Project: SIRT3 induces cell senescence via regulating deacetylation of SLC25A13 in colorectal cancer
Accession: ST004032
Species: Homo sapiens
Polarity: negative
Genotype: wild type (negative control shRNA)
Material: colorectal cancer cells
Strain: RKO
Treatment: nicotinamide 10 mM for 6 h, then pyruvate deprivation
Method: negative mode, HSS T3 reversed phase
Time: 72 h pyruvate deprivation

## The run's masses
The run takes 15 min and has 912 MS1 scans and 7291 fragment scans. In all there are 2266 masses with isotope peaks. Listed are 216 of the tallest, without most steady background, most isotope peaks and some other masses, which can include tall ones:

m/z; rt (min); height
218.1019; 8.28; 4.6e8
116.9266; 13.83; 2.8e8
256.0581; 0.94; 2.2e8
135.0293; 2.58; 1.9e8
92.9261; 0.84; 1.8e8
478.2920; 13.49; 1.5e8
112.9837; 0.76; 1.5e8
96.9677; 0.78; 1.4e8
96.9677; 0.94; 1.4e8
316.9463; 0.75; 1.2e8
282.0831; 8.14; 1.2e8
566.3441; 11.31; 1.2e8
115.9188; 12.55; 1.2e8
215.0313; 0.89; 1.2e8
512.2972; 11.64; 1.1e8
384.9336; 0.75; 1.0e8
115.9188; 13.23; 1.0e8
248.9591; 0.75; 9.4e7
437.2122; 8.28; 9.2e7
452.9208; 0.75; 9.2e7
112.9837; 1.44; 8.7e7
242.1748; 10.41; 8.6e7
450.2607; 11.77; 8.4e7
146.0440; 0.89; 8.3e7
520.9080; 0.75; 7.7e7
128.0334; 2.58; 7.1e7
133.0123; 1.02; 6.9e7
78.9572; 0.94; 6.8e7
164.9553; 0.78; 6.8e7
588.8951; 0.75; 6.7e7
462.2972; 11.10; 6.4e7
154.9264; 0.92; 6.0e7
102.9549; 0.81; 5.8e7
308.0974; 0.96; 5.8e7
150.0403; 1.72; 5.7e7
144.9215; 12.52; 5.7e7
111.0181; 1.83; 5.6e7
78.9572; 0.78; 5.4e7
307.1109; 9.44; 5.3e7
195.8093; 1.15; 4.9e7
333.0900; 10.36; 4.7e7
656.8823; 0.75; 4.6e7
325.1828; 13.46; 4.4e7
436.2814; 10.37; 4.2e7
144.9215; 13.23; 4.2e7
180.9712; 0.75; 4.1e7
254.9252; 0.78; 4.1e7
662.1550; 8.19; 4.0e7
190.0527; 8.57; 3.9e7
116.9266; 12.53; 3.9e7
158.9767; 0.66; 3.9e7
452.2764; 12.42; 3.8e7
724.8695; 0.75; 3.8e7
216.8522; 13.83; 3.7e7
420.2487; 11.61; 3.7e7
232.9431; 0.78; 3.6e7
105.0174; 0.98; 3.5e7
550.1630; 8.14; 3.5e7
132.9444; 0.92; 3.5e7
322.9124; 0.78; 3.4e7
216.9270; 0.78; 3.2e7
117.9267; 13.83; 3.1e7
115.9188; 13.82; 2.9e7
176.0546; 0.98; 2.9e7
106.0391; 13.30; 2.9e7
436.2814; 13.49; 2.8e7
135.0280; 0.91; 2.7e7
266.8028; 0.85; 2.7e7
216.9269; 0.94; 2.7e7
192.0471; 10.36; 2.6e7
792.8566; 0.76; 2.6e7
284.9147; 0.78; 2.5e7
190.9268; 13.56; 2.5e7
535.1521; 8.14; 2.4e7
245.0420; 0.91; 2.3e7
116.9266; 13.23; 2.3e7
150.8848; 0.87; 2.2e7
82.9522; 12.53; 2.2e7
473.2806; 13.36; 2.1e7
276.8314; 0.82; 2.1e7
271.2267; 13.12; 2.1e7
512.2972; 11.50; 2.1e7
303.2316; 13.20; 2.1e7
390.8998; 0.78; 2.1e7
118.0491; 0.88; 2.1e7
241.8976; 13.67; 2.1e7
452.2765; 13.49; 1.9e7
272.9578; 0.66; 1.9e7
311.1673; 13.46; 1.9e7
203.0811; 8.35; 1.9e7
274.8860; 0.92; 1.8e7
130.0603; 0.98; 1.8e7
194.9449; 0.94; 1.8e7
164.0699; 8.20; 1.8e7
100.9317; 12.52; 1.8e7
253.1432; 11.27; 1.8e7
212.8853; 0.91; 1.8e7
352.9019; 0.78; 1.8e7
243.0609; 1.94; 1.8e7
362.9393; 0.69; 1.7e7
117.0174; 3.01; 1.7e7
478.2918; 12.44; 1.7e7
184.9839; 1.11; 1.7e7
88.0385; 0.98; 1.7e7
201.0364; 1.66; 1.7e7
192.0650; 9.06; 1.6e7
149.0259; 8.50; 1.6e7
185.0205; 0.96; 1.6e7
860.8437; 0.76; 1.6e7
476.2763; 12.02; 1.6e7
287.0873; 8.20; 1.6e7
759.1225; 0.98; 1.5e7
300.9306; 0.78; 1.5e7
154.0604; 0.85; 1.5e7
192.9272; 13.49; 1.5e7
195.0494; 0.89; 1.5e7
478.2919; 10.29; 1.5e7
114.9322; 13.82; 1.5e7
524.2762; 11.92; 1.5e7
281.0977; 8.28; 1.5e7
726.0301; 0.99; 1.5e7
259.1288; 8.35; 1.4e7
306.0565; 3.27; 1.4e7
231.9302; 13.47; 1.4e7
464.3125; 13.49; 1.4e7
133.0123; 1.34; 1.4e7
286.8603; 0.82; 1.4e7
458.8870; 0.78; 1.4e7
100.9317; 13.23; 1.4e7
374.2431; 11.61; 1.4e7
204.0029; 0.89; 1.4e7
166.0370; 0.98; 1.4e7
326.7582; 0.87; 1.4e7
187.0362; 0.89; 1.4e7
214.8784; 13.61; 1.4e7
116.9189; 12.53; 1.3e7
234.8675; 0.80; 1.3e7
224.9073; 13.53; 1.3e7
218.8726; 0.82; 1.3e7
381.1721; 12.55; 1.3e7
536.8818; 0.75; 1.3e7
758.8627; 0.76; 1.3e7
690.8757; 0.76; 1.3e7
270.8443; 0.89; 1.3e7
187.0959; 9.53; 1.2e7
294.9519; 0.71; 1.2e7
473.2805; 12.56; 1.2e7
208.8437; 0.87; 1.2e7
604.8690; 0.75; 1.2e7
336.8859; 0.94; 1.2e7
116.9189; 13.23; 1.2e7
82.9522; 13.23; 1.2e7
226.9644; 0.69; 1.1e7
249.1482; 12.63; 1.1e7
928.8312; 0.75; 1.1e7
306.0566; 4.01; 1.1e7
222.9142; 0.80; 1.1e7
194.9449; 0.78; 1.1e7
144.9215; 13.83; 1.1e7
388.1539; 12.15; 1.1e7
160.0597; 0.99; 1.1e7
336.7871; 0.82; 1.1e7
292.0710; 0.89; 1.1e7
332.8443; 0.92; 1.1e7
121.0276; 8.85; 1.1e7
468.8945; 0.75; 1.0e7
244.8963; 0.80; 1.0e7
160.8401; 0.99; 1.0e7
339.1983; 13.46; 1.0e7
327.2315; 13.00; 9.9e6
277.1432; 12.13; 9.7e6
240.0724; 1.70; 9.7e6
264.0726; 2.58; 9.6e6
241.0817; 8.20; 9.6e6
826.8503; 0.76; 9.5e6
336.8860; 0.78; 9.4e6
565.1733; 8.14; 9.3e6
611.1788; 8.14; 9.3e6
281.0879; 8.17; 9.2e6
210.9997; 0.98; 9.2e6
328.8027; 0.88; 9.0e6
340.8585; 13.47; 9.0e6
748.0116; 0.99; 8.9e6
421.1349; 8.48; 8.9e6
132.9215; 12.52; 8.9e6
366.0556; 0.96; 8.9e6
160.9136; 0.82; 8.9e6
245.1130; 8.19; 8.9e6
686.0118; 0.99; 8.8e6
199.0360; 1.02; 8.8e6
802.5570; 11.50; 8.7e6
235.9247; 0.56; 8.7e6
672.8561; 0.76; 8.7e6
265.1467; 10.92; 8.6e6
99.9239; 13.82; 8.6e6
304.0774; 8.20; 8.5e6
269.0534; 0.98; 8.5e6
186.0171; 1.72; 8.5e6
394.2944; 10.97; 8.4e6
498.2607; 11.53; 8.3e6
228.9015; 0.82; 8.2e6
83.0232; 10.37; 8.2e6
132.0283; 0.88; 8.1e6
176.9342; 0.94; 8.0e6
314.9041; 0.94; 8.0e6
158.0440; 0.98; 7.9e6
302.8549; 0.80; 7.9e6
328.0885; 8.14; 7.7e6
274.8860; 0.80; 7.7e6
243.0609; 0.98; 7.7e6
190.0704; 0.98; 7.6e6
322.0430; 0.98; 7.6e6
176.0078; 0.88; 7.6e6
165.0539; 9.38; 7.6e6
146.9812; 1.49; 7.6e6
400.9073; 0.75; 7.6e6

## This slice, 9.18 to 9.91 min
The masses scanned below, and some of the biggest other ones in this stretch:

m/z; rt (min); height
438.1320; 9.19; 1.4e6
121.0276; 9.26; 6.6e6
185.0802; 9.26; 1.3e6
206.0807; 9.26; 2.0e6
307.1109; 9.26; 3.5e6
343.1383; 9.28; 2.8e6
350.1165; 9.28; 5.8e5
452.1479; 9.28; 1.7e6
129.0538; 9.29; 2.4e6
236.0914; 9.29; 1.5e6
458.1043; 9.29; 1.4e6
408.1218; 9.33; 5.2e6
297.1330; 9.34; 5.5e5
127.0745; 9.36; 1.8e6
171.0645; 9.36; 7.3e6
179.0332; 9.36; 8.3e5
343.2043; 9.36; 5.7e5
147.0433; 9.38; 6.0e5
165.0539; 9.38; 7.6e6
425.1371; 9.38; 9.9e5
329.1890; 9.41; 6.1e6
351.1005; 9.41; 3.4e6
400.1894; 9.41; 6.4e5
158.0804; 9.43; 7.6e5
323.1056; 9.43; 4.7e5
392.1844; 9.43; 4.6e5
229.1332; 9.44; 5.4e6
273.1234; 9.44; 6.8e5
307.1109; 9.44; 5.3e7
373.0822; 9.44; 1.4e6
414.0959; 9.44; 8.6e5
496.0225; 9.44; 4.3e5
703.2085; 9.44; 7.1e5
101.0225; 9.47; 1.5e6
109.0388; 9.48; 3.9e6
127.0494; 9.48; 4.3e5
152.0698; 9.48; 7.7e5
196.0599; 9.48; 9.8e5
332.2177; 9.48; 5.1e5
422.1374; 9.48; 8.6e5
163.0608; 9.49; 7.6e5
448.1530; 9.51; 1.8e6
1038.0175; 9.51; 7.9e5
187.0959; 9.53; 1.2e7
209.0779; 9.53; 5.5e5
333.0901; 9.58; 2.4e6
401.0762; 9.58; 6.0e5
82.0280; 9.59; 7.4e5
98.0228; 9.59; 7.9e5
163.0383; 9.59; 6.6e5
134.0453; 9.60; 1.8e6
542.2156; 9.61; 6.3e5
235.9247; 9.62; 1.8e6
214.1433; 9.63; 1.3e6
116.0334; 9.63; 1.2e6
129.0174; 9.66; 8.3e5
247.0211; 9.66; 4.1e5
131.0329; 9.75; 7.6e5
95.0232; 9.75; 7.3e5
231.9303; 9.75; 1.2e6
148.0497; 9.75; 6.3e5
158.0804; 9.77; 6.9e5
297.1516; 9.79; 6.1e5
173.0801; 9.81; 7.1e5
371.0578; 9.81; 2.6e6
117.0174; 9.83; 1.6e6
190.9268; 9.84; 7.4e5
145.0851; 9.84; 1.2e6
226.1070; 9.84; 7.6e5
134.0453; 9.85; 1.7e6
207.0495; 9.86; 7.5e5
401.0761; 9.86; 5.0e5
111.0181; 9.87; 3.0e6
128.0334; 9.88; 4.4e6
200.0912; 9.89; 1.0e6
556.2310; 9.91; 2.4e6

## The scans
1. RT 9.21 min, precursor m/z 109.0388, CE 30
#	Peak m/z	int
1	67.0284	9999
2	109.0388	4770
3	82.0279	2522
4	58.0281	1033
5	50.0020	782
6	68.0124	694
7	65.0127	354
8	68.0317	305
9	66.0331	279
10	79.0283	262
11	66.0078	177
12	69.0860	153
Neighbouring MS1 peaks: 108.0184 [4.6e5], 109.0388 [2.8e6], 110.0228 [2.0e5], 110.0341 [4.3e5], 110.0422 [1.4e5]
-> Precursor loses HCN to 82.0279, C2H2O to 67.0284. Formula: undetermined. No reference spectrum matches.

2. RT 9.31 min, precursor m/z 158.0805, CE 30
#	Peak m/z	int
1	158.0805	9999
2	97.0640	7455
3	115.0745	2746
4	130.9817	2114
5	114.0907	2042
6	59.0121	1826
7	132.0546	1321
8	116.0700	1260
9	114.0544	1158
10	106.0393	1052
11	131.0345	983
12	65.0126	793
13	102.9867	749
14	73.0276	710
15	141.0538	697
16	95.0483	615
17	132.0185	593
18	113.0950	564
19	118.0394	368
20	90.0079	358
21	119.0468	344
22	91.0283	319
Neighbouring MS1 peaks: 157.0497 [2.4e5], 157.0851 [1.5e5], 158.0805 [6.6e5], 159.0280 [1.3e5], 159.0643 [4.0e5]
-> Precursor loses C2H2O to 116.0700, HNCO to 115.0745, CO2 to 114.0907. Formula: undetermined. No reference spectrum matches.

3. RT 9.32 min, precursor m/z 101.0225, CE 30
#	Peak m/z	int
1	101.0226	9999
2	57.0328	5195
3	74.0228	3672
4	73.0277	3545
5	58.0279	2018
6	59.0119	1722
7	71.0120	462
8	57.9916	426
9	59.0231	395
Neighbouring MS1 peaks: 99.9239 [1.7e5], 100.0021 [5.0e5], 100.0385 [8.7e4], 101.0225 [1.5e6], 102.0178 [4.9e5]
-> Precursor loses CO to 73.0277, C2H2O to 59.0119, CO2 to 57.0328. Formula: undetermined. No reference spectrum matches.

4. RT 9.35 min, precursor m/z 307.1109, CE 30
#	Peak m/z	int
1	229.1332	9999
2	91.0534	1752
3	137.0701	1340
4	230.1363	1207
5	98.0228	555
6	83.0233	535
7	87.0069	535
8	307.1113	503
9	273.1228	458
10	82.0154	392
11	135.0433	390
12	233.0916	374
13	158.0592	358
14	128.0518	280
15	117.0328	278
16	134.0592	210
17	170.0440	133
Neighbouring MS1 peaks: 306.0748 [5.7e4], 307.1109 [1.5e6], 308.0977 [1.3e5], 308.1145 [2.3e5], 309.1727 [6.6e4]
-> Likely benzylpenilloic acid, CC1(C)SC(CNC(=O)Cc2ccccc2)NC1C(=O)O (C15H20N2O3S, [M-H]-). This scan alone may not settle the call. (p = 0.73).
Fragment ions:
- 137.0701 = C7H9N2O-
- 229.1332 = C14H17N2O-
- 273.1228 = C15H17N2O3-
- 307.1113 = precursor
Chance of each structure for C15H20N2O3S [M-H]-:
- benzylpenilloic acid, CC1(C)SC(CNC(=O)Cc2ccccc2)NC1C(=O)O (0.73)
- none of these (0.27)

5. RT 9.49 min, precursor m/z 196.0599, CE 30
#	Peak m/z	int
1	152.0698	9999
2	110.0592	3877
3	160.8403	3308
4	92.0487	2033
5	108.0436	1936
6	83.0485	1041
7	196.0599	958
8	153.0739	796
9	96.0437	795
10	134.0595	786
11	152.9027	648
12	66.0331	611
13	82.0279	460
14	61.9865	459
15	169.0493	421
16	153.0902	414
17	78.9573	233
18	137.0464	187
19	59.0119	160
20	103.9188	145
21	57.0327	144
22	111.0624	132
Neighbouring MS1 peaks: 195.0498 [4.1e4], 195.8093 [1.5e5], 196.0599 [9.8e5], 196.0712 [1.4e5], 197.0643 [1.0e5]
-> Precursor loses CO2 to 152.0698, C3H2O3 to 110.0592. Formula: undetermined. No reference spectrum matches.

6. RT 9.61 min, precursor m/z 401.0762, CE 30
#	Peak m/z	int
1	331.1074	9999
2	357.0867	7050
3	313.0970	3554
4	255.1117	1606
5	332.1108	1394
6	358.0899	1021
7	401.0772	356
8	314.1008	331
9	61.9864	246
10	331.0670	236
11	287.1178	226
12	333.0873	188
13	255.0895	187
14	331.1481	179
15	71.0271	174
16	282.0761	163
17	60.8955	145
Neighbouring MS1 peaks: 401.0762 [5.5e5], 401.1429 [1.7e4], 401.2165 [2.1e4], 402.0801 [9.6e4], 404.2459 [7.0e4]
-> Best ion formula, uncertain: C17H18N2NaO6S-. This ion alone may not settle the call.

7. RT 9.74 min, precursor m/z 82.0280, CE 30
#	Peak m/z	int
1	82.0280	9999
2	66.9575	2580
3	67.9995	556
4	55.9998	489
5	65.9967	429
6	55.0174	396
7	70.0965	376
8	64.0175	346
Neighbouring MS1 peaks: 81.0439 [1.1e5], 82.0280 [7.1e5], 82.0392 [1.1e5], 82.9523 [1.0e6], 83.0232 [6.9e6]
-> Precursor loses H2O to 64.0175, HCN to 55.0174. Formula: undetermined. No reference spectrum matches.

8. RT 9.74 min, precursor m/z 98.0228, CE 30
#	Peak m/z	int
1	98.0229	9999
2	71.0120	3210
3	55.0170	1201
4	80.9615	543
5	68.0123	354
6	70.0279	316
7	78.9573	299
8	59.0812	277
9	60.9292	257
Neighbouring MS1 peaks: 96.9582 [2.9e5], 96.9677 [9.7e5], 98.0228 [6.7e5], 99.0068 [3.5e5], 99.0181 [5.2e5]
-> Precursor loses HCN to 71.0120, CH2O to 68.0123, HNCO to 55.0170. Formula: undetermined. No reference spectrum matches.

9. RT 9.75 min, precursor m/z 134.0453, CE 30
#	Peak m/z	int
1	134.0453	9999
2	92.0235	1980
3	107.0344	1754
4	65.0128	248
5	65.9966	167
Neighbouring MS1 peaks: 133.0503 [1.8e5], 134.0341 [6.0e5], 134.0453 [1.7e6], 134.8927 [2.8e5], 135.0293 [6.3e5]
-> Composition C4H8NO4-; not identified further. Possibly formed in the source.

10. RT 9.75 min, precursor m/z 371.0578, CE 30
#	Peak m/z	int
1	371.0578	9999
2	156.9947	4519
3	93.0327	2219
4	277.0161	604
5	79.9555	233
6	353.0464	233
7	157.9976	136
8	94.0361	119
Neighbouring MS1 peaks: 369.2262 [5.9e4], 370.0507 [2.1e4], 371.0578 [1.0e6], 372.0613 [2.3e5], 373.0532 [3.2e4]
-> [M-H]- of C19H16O6S; best candidate, uncertain: 2-[hydroxy-bis(4-hydroxyphenyl)methyl]benzenesulfonic acid, O=S(=O)(O)c1ccccc1C(O)(c1ccc(O)cc1)c1ccc(O)cc1. (p = 0.59).
Fragment ions:
- 156.9947 = C6H5O3S-
- 277.0161 = C13H9O5S-
- 353.0464 = C19H13O5S-
- 371.0578 = precursor
Chance of each structure for C19H16O6S [M-H]-:
- 2-[hydroxy-bis(4-hydroxyphenyl)methyl]benzenesulfonic acid, O=S(=O)(O)c1ccccc1C(O)(c1ccc(O)cc1)c1ccc(O)cc1 (0.59)
- none of these (0.41)

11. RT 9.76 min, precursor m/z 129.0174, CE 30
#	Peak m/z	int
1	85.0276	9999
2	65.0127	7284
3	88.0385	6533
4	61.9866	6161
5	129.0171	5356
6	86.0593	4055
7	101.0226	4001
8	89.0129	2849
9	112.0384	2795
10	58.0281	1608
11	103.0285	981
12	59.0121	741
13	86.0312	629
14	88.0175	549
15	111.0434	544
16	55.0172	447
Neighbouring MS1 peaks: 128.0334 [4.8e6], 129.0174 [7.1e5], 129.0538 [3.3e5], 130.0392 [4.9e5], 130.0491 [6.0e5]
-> Precursor loses CO to 101.0226, CO2 to 85.0276. Formula: undetermined. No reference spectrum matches. The spectrum may be mixed.

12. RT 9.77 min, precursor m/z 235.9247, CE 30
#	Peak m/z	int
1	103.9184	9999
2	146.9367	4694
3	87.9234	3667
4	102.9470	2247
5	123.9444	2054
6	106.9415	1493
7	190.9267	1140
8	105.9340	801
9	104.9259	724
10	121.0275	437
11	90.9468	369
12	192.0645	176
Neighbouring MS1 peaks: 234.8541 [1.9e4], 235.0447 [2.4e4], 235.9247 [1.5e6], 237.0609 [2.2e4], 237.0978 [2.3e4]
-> Likely inorganic or metal-containing ion. (p = 0.80)

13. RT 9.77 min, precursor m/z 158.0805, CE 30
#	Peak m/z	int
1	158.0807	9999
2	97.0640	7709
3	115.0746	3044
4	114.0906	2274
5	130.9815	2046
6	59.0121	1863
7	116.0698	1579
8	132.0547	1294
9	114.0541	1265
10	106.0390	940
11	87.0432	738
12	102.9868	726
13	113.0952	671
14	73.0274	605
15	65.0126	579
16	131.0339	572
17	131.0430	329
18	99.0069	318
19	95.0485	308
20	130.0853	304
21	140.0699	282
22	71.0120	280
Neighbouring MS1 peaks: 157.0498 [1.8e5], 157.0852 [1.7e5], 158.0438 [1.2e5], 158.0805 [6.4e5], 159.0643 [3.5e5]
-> Precursor loses C2H2O to 116.0698, HNCO to 115.0746, CO2 to 114.0906. Formula: undetermined. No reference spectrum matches.

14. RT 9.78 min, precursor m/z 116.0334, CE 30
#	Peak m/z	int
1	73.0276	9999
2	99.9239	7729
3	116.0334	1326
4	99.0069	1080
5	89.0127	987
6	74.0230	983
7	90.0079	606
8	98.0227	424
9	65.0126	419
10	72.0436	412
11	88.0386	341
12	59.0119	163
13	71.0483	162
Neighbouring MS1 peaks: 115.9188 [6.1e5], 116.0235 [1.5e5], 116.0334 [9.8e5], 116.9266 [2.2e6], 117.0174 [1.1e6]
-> Precursor loses NH3 to 99.0069, HNCO to 73.0276. Formula: undetermined. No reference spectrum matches.

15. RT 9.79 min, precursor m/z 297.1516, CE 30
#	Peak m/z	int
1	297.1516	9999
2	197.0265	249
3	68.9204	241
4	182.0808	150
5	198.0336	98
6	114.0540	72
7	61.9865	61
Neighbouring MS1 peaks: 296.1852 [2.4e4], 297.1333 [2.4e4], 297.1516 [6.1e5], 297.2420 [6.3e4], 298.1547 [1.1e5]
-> Best ion formula, uncertain: C16H25O3S-.

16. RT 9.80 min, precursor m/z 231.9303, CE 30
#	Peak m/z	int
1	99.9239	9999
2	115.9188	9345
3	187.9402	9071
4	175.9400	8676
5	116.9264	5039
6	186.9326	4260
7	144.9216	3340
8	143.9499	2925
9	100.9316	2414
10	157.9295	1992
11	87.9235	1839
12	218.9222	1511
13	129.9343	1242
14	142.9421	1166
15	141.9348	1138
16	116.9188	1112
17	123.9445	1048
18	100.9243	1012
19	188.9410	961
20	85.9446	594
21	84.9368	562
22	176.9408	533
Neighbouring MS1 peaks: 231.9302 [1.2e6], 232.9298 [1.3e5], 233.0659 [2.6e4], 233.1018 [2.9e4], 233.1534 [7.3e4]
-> Likely inorganic or metal-containing ion. (p = 0.80)

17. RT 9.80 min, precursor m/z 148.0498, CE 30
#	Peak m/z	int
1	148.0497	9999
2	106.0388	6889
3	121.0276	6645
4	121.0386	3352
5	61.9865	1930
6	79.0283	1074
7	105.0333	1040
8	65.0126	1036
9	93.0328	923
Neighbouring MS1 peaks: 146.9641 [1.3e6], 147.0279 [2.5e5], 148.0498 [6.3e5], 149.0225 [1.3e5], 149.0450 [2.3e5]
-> Precursor loses HCN to 121.0386, C2H2O to 106.0388. Formula: undetermined. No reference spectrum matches.

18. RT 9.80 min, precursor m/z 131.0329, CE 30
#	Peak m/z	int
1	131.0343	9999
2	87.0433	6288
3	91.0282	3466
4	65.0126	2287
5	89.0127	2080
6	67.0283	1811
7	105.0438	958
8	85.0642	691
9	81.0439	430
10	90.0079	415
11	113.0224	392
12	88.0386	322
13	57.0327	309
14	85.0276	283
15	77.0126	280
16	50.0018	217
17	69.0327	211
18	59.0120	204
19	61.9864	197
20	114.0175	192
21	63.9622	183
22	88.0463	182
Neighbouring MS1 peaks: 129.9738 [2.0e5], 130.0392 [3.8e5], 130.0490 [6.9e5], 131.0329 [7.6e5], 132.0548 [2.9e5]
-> Composition C5H7O4-; not identified further.

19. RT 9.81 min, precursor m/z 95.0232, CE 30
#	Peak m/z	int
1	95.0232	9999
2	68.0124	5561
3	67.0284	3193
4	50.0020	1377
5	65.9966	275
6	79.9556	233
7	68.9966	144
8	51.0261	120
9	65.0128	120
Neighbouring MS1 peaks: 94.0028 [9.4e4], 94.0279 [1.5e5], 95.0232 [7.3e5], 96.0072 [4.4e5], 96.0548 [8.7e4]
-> Precursor loses HCN to 68.0124, CO to 67.0284, CH3NO to 50.0020. Formula: undetermined. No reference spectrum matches.

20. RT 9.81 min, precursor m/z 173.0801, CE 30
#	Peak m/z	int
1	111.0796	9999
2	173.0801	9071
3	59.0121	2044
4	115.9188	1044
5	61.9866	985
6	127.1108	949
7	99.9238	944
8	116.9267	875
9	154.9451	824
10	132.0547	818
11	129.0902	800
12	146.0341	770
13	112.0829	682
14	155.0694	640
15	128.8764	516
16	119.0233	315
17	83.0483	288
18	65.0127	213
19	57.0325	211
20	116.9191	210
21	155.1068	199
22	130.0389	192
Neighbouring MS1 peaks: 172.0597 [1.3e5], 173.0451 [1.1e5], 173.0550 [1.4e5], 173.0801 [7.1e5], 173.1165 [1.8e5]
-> Composition C8H13O4-; not identified further. Much of the strong signal is not assigned to this ion.

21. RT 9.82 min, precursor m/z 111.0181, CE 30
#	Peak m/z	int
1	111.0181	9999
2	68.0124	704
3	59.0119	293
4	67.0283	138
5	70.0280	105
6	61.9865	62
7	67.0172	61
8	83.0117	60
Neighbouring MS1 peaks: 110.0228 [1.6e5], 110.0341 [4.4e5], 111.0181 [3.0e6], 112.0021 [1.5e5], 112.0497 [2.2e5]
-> Precursor loses HNCO to 68.0124, CO2 to 67.0283. Formula: undetermined. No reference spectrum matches.

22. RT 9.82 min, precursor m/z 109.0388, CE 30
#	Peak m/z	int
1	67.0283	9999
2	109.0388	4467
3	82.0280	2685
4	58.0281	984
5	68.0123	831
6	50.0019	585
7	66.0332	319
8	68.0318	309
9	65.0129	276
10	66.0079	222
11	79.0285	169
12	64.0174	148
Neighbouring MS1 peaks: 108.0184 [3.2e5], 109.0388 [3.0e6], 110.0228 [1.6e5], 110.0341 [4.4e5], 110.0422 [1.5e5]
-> Precursor loses HCN to 82.0280, C2H2O to 67.0283. Formula: undetermined. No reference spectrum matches.

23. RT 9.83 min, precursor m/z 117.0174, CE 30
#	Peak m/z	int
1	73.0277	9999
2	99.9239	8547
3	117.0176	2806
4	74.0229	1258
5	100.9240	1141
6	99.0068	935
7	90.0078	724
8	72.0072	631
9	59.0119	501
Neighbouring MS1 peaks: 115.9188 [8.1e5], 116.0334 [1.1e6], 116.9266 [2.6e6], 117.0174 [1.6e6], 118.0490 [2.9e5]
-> Likely inorganic or metal-containing ion. (p = 0.80) The spectrum may be mixed.

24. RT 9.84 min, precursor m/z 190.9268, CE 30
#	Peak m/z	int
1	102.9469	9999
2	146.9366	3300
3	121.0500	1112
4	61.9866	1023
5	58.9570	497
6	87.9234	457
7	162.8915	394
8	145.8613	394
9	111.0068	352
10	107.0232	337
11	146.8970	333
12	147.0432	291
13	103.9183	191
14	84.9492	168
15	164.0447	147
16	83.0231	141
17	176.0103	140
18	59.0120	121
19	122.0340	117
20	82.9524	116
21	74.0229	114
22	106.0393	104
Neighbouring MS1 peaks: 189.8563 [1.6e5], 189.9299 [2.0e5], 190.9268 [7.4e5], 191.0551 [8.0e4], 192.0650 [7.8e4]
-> Likely inorganic or metal-containing ion. (p = 0.80)

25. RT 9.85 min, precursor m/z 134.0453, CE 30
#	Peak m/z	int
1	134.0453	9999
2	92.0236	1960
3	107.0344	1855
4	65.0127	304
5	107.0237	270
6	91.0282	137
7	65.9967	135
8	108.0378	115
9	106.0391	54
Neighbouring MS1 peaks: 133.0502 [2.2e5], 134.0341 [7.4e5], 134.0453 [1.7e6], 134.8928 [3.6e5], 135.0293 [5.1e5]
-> Composition C4H8NO4-; not identified further. Possibly formed in the source.

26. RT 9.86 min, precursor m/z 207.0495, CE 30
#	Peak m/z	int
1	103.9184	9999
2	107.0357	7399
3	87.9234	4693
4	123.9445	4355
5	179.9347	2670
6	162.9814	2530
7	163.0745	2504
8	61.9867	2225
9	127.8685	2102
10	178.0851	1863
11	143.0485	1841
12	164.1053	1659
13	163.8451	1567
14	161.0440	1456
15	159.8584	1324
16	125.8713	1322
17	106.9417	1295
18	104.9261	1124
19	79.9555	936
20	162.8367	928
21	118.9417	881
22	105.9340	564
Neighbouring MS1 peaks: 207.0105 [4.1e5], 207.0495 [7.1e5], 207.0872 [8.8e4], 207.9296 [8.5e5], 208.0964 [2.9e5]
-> Likely inorganic or metal-containing ion. (p = 0.80)

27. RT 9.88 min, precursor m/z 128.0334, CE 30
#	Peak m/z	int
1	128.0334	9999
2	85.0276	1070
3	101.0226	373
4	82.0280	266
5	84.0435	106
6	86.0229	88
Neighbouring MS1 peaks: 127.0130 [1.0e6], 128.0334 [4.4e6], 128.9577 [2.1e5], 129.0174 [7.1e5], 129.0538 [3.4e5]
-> Precursor loses HCN to 101.0226, HNCO to 85.0276, CH2O2 to 82.0280. Formula: undetermined. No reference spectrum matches.

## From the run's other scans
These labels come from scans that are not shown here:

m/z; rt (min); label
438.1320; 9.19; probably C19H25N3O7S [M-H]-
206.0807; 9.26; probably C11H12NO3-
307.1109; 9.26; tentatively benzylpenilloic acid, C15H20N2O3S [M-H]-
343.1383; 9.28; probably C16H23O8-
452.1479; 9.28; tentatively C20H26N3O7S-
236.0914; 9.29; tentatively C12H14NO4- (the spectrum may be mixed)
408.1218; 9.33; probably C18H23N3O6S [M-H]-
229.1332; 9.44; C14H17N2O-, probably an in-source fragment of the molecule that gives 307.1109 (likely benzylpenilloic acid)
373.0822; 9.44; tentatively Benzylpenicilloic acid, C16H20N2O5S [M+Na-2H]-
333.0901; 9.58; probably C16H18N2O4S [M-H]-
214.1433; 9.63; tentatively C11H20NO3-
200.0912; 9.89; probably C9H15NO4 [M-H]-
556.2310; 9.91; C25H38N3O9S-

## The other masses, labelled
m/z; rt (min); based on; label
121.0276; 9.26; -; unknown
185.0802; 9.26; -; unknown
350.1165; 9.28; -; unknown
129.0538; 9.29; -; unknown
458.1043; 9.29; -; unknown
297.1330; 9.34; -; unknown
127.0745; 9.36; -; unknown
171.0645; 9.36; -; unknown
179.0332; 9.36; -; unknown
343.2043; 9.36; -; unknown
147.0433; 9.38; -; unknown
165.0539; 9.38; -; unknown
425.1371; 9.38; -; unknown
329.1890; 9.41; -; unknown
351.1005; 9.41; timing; probably [M-H]- of the molecule that gives 373.0822 (tentatively Benzylpenicilloic acid)
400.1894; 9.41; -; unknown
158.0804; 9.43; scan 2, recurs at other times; unknown (perhaps background, or a peak's tail)
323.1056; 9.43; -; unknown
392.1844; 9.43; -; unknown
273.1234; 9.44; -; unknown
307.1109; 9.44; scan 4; likely benzylpenilloic acid, C15H20N2O3S [M-H]-
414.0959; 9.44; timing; probably [M+NO3]- of the molecule that gives 373.0822 (tentatively Benzylpenicilloic acid)
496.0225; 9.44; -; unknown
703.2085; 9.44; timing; probably [2M-H]- of the molecule that gives 373.0822 (tentatively Benzylpenicilloic acid)
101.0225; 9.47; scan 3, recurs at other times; unknown (perhaps background, or a peak's tail)
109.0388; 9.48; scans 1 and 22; unknown
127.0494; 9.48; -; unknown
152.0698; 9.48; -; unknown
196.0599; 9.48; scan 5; unknown
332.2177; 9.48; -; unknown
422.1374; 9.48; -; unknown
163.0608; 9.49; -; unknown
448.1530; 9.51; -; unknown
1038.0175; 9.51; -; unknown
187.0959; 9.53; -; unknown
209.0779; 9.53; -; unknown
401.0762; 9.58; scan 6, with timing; probably [M-H+HCOONa]- of the molecule that gives 333.0901 (C16H18N2O4S)
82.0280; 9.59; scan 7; unknown
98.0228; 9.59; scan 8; unknown
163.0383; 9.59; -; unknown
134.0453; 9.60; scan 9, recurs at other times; probably C4H8NO4- (perhaps background, or a peak's tail)
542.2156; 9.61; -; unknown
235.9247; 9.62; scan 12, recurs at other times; probably an inorganic or metal-containing ion (perhaps background, or a peak's tail)
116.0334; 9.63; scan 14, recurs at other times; unknown (perhaps background, or a peak's tail)
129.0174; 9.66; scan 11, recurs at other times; unknown (perhaps background, or a peak's tail)
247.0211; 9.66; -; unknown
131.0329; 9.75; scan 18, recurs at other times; probably C5H7O4- (perhaps background, or a peak's tail)
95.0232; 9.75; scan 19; unknown
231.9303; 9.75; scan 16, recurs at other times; probably an inorganic or metal-containing ion (perhaps background, or a peak's tail)
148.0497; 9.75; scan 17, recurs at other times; unknown (perhaps background, or a peak's tail)
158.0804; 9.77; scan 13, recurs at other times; unknown (perhaps background, or a peak's tail)
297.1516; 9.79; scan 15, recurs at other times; tentatively C16H25O3S- (perhaps background, or a peak's tail)
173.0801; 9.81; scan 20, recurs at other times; probably C8H13O4- (the spectrum may be mixed) (perhaps background, or a peak's tail)
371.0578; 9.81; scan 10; tentatively 2-[hydroxy-bis(4-hydroxyphenyl)methyl]benzenesulfonic acid, C19H16O6S [M-H]-, usually a lab contaminant
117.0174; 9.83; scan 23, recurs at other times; probably an inorganic or metal-containing ion (perhaps background, or a peak's tail)
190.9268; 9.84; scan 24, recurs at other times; probably an inorganic or metal-containing ion (perhaps background, or a peak's tail)
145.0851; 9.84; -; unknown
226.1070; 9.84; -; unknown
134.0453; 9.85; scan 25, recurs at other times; probably C4H8NO4- (perhaps background, or a peak's tail)
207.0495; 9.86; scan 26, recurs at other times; probably an inorganic or metal-containing ion (perhaps background, or a peak's tail)
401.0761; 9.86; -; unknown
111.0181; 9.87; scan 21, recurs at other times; unknown (perhaps background, or a peak's tail)
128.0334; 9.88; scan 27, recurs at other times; unknown (perhaps background, or a peak's tail)

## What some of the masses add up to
- At 9.44 min, 2 masses probably come from one molecule, likely benzylpenilloic acid (C15H20N2O3S): 307.1109 [M-H]- and 229.1332 fragment.
- At 9.44 min, 4 masses probably come from one molecule, tentatively Benzylpenicilloic acid (C16H20N2O5S): 373.0822 [M+Na-2H]-, 351.1005 [M-H]-, 414.0959 [M+NO3]- and 703.2085 [2M-H]-.
- At 9.58 min, 2 masses probably come from one molecule, C16H18N2O4S: 333.0901 [M-H]- and 401.0762 [M-H+HCOONa]-.